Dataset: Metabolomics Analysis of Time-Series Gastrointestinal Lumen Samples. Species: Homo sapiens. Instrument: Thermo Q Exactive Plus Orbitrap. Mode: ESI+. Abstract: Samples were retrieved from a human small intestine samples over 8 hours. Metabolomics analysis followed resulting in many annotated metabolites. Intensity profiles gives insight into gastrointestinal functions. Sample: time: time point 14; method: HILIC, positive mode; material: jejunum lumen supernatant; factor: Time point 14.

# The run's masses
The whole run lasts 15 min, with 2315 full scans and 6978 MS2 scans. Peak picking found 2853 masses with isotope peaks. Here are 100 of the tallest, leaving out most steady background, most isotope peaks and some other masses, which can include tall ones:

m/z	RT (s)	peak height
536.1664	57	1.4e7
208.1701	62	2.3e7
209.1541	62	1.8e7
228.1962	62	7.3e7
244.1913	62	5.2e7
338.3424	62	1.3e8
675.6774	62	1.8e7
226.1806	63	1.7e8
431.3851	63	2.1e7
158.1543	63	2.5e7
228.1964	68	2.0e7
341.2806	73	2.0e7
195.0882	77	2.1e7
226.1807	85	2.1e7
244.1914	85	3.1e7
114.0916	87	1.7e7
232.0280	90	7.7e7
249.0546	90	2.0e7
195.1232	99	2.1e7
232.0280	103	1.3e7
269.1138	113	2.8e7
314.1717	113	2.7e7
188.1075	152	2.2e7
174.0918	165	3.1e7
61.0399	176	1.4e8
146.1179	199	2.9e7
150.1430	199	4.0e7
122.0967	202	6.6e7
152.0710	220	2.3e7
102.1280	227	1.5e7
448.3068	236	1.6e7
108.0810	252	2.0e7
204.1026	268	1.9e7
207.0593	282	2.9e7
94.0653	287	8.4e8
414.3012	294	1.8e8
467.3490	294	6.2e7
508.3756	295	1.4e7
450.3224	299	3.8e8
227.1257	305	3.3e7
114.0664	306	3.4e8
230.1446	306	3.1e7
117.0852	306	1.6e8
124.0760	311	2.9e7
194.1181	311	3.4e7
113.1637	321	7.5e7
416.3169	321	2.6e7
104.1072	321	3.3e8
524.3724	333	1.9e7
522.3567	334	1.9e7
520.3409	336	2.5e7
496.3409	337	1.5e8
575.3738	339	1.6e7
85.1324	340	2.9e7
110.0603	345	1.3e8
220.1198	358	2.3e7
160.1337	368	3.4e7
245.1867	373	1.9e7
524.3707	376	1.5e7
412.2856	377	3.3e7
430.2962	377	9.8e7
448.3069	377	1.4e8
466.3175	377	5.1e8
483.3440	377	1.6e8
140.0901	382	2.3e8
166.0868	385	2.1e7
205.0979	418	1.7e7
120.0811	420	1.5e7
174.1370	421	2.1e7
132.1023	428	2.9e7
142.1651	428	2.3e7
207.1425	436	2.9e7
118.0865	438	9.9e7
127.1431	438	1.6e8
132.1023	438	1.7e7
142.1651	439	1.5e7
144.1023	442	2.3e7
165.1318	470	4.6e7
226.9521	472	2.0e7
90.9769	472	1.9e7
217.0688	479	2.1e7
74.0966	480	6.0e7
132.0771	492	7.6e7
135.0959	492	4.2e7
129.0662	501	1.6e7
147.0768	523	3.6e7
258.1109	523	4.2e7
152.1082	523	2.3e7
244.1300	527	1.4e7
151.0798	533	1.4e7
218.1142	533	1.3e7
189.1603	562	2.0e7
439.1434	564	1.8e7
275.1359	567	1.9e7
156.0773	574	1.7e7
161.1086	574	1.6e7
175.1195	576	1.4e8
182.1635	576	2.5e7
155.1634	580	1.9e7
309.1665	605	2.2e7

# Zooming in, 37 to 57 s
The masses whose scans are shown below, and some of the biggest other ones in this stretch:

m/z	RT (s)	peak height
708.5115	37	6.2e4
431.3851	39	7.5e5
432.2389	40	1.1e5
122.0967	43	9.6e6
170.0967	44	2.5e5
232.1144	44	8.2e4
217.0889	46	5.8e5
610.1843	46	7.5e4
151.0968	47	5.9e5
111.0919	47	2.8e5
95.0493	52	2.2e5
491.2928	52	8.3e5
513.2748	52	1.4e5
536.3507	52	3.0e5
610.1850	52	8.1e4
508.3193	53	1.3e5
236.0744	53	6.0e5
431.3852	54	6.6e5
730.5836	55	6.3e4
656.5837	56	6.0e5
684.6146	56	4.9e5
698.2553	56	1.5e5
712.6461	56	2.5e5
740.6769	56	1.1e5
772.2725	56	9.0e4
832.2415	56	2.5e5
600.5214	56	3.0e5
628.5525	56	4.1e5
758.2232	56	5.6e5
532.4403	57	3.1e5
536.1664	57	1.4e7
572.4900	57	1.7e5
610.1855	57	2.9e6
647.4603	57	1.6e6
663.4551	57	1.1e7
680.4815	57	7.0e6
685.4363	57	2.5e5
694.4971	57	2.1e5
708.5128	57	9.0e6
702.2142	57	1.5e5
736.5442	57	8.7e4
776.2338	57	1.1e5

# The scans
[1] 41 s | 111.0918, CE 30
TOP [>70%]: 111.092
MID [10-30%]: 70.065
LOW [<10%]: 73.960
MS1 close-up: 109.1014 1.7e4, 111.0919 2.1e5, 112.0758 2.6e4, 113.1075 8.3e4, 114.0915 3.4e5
The ion is C6H11N2+. This scan alone may not settle the call. (p = 0.97).
Fragment ions: 70.065: C4H8N+; 111.092: precursor

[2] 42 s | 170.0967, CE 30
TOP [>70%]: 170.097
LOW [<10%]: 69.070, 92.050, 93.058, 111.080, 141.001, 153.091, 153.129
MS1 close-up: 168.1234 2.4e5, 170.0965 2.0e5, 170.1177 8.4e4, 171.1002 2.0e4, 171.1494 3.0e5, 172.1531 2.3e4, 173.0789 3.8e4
The ion is C12H12N+.

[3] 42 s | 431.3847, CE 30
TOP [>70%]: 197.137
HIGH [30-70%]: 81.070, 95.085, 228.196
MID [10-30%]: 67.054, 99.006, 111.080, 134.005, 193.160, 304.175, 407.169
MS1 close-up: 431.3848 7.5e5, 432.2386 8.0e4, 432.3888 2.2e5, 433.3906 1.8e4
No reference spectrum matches. No formula scored well. Small ions: 95.085 C7H11+, 81.070 C6H9+, 67.054 C5H7+.

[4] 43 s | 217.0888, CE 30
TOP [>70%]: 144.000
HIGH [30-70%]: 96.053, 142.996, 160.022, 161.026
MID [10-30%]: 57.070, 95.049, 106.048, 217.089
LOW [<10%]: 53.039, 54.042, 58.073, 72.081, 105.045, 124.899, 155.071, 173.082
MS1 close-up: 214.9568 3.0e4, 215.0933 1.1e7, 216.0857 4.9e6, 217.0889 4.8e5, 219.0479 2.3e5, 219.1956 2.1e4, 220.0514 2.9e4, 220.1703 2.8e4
Probably not a sample metabolite as such: magnesium adduct ion, MgC4H16N3O4Na+. (p = 0.55)

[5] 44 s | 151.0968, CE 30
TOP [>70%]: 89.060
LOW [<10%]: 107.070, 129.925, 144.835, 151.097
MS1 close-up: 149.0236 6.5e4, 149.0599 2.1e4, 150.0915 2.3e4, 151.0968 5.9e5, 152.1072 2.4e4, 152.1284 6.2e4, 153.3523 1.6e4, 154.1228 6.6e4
C6H15O4+; most likely C6H14O4 as [M+H]+. No structure assigned. (p = 0.82).
Fragment ions: 89.060: C4H9O2+; 151.097: precursor
Chance of each structure for C6H14O4 [M+H]+: Triethylene glycol, OCCOCCOCCO 41%; not listed 59%

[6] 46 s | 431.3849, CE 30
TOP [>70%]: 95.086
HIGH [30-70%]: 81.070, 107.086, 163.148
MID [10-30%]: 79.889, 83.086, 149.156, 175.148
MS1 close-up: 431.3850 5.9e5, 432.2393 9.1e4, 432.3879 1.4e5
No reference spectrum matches. No formula scored well. Small ions: 163.148 C12H19+, 107.086 C8H11+, 95.086 C7H11+, 83.086 C6H11+, 81.070 C6H9+.

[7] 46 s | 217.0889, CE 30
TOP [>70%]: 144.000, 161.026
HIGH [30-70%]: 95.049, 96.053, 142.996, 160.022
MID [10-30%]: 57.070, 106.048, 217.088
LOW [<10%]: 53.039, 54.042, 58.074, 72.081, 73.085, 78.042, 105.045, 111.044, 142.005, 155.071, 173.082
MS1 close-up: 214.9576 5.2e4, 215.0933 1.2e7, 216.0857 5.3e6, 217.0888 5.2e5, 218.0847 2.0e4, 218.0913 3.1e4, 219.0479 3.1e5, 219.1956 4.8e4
Probably not a sample metabolite as such: magnesium adduct ion, MgC4H16N3O4Na+. (p = 0.55)

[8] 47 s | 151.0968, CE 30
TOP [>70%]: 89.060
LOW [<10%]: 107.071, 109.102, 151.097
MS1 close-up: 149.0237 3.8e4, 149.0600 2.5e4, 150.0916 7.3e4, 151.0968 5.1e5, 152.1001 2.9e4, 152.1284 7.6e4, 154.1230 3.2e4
Tentatively Triethylene glycol, OCCOCCOCCO or a related isomer (C6H14O4, [M+H]+). (p = 0.51).
Fragment ions: 89.060: C4H9O2+; 151.097: precursor
Chance of each structure for C6H14O4 [M+H]+: Triethylene glycol, OCCOCCOCCO 46%; not listed 54%

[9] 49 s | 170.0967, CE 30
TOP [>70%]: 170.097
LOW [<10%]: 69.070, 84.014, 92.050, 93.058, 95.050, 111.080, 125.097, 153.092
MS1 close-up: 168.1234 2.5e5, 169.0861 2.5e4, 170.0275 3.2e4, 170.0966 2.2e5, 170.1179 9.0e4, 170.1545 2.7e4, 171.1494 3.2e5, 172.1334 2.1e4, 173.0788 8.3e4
The ion is C12H12N+.

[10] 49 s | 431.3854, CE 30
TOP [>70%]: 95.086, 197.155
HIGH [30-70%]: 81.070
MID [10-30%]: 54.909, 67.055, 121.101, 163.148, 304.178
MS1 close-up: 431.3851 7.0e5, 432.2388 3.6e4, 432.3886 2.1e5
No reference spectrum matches. No formula scored well. Small ions: 163.148 C12H19+, 121.101 C9H13+, 95.086 C7H11+, 81.070 C6H9+, 67.055 C5H7+.

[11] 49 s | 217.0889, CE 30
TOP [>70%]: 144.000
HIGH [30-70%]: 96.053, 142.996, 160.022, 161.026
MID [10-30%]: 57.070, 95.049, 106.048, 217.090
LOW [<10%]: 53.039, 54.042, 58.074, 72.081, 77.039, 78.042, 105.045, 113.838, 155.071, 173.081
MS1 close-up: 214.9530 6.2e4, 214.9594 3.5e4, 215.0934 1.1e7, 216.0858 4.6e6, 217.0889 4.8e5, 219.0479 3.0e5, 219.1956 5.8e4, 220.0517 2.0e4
Probably not a sample metabolite as such: magnesium adduct ion, MgC4H16N3O4Na+. (p = 0.55)

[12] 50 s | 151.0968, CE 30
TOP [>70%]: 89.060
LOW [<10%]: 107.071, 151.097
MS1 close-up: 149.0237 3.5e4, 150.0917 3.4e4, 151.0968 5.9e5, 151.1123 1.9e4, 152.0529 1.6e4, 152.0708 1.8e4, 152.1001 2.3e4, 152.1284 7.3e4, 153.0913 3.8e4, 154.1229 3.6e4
Tentatively Triethylene glycol, OCCOCCOCCO or a related isomer (C6H14O4, [M+H]+). (p = 0.52). Class: Organooxygen compounds.
Fragment ions: 89.060: C4H9O2+; 151.097: precursor
Chance of each structure for C6H14O4 [M+H]+: Triethylene glycol, OCCOCCOCCO 46%; not listed 54%

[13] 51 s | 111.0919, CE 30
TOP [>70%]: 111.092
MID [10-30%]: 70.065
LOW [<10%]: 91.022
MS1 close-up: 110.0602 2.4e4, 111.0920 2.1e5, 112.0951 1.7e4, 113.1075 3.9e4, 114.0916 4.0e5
The ion is C6H11N2+. This scan alone may not settle the call. (p = 0.97).
Fragment ions: 70.065: C4H8N+; 111.092: precursor

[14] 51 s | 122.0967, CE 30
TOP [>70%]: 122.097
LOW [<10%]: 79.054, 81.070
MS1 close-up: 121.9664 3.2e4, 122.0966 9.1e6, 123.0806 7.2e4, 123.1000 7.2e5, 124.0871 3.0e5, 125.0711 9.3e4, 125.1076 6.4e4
The ion is C8H12N+. This scan alone may not settle the call. (p = 0.98).
Fragment ions: 79.054: C6H7+; 81.070: C6H9+; 122.097: precursor

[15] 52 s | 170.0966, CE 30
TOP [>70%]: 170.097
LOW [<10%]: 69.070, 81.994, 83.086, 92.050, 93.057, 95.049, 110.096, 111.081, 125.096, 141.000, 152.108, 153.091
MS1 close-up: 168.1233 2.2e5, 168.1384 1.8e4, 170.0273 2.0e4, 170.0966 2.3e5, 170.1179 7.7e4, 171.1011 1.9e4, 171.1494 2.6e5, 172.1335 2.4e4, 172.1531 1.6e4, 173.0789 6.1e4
The ion is C12H12N+.

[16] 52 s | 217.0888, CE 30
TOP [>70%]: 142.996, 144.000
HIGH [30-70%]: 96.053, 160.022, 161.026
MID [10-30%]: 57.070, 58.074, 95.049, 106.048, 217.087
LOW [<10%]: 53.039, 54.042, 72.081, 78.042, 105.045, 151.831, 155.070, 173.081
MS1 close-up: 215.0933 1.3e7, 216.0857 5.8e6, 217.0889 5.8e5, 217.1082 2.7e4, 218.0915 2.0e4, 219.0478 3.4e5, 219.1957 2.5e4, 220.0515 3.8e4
Probably not a sample metabolite as such: magnesium adduct ion, MgC4H16N3O4Na+. (p = 0.55)

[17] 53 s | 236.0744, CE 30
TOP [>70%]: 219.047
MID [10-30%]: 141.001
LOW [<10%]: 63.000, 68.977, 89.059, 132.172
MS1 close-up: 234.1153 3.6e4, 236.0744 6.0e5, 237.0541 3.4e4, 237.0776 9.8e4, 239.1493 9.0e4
Tentative composition C12H14NO2S+. (p = 0.71).
Fragment ions: 141.001: C6H5O2S+; 219.047: C12H11O2S+

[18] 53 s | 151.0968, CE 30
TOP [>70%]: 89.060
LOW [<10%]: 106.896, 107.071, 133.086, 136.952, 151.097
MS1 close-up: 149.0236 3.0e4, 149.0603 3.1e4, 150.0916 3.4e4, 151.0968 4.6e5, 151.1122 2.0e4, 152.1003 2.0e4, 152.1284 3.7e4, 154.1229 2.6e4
[M+H]+ of C6H14O4, probably Triethylene glycol, OCCOCCOCCO. (p = 0.81). Class: Organooxygen compounds.
Fragment ions: 89.060: C4H9O2+ (*CCOCCO); 151.097: precursor
Chance of each structure for C6H14O4 [M+H]+: Triethylene glycol, OCCOCCOCCO 81%; not listed 19%

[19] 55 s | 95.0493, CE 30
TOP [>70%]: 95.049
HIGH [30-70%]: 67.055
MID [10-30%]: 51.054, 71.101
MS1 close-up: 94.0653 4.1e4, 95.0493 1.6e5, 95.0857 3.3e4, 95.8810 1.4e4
Tentative composition C6H7O+. (p = 0.88).
Fragment ions: 67.055: C5H7+; 95.049: precursor

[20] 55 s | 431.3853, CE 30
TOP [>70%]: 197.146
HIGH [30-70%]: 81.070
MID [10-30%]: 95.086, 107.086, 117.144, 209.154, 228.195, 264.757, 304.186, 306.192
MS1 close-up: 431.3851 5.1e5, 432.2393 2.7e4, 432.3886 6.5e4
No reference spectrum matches. No formula scored well. Small ions: 107.086 C8H11+, 95.086 C7H11+, 81.070 C6H9+.

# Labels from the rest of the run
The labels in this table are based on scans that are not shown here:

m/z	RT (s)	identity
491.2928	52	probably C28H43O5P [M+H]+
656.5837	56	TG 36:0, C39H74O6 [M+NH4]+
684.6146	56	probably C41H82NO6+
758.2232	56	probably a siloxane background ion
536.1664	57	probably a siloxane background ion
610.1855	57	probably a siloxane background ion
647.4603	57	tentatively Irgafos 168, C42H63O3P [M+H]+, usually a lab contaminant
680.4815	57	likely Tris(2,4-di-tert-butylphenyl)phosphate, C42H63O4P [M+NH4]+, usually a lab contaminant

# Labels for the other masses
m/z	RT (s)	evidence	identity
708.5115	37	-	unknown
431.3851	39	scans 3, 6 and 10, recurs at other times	unknown (perhaps background, or a peak's tail)
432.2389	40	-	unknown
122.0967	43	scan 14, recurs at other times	probably C8H12N+ (perhaps background, or a peak's tail)
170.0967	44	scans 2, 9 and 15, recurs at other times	probably C12H12N+ (perhaps background, or a peak's tail)
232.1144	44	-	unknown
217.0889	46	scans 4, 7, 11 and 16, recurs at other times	probably a magnesium adduct ion (perhaps background, or a peak's tail)
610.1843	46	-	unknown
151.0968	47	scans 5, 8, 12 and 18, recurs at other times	likely Triethylene glycol, C6H14O4 [M+H]+, usually a lab contaminant (perhaps background, or a peak's tail)
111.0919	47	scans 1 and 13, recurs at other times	probably C6H11N2+ (perhaps background, or a peak's tail)
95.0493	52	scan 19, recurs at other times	tentatively C6H7O+ (perhaps background, or a peak's tail)
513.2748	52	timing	probably [M+Na]+ of the molecule that gives 491.2928 (C28H43O5P)
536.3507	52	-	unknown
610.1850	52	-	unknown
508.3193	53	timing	probably [M+NH4]+ of the molecule that gives 491.2928 (C28H43O5P)
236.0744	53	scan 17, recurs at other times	tentatively C12H14NO2S+ (perhaps background, or a peak's tail)
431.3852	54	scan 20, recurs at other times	unknown (perhaps background, or a peak's tail)
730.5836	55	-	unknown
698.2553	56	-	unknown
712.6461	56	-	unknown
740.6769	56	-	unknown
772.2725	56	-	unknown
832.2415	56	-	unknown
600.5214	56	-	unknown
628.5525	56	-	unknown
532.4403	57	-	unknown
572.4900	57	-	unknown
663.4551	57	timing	probably [M+H]+ of the molecule that gives 680.4815 (likely Tris(2,4-di-tert-butylphenyl)phosphate), usually a lab contaminant
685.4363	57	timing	probably [M+Na]+ of the molecule that gives 680.4815 (likely Tris(2,4-di-tert-butylphenyl)phosphate), usually a lab contaminant
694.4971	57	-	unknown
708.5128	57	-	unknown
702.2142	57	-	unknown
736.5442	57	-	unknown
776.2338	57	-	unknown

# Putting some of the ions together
- At 52 s, 3 masses probably come from one molecule, C28H43O5P: 491.2928 [M+H]+, 513.2748 [M+Na]+ and 508.3193 [M+NH4]+.
- At 57 s, 3 masses probably come from one molecule, likely Tris(2,4-di-tert-butylphenyl)phosphate (C42H63O4P), usually a lab contaminant: 680.4815 [M+NH4]+, 663.4551 [M+H]+ and 685.4363 [M+Na]+.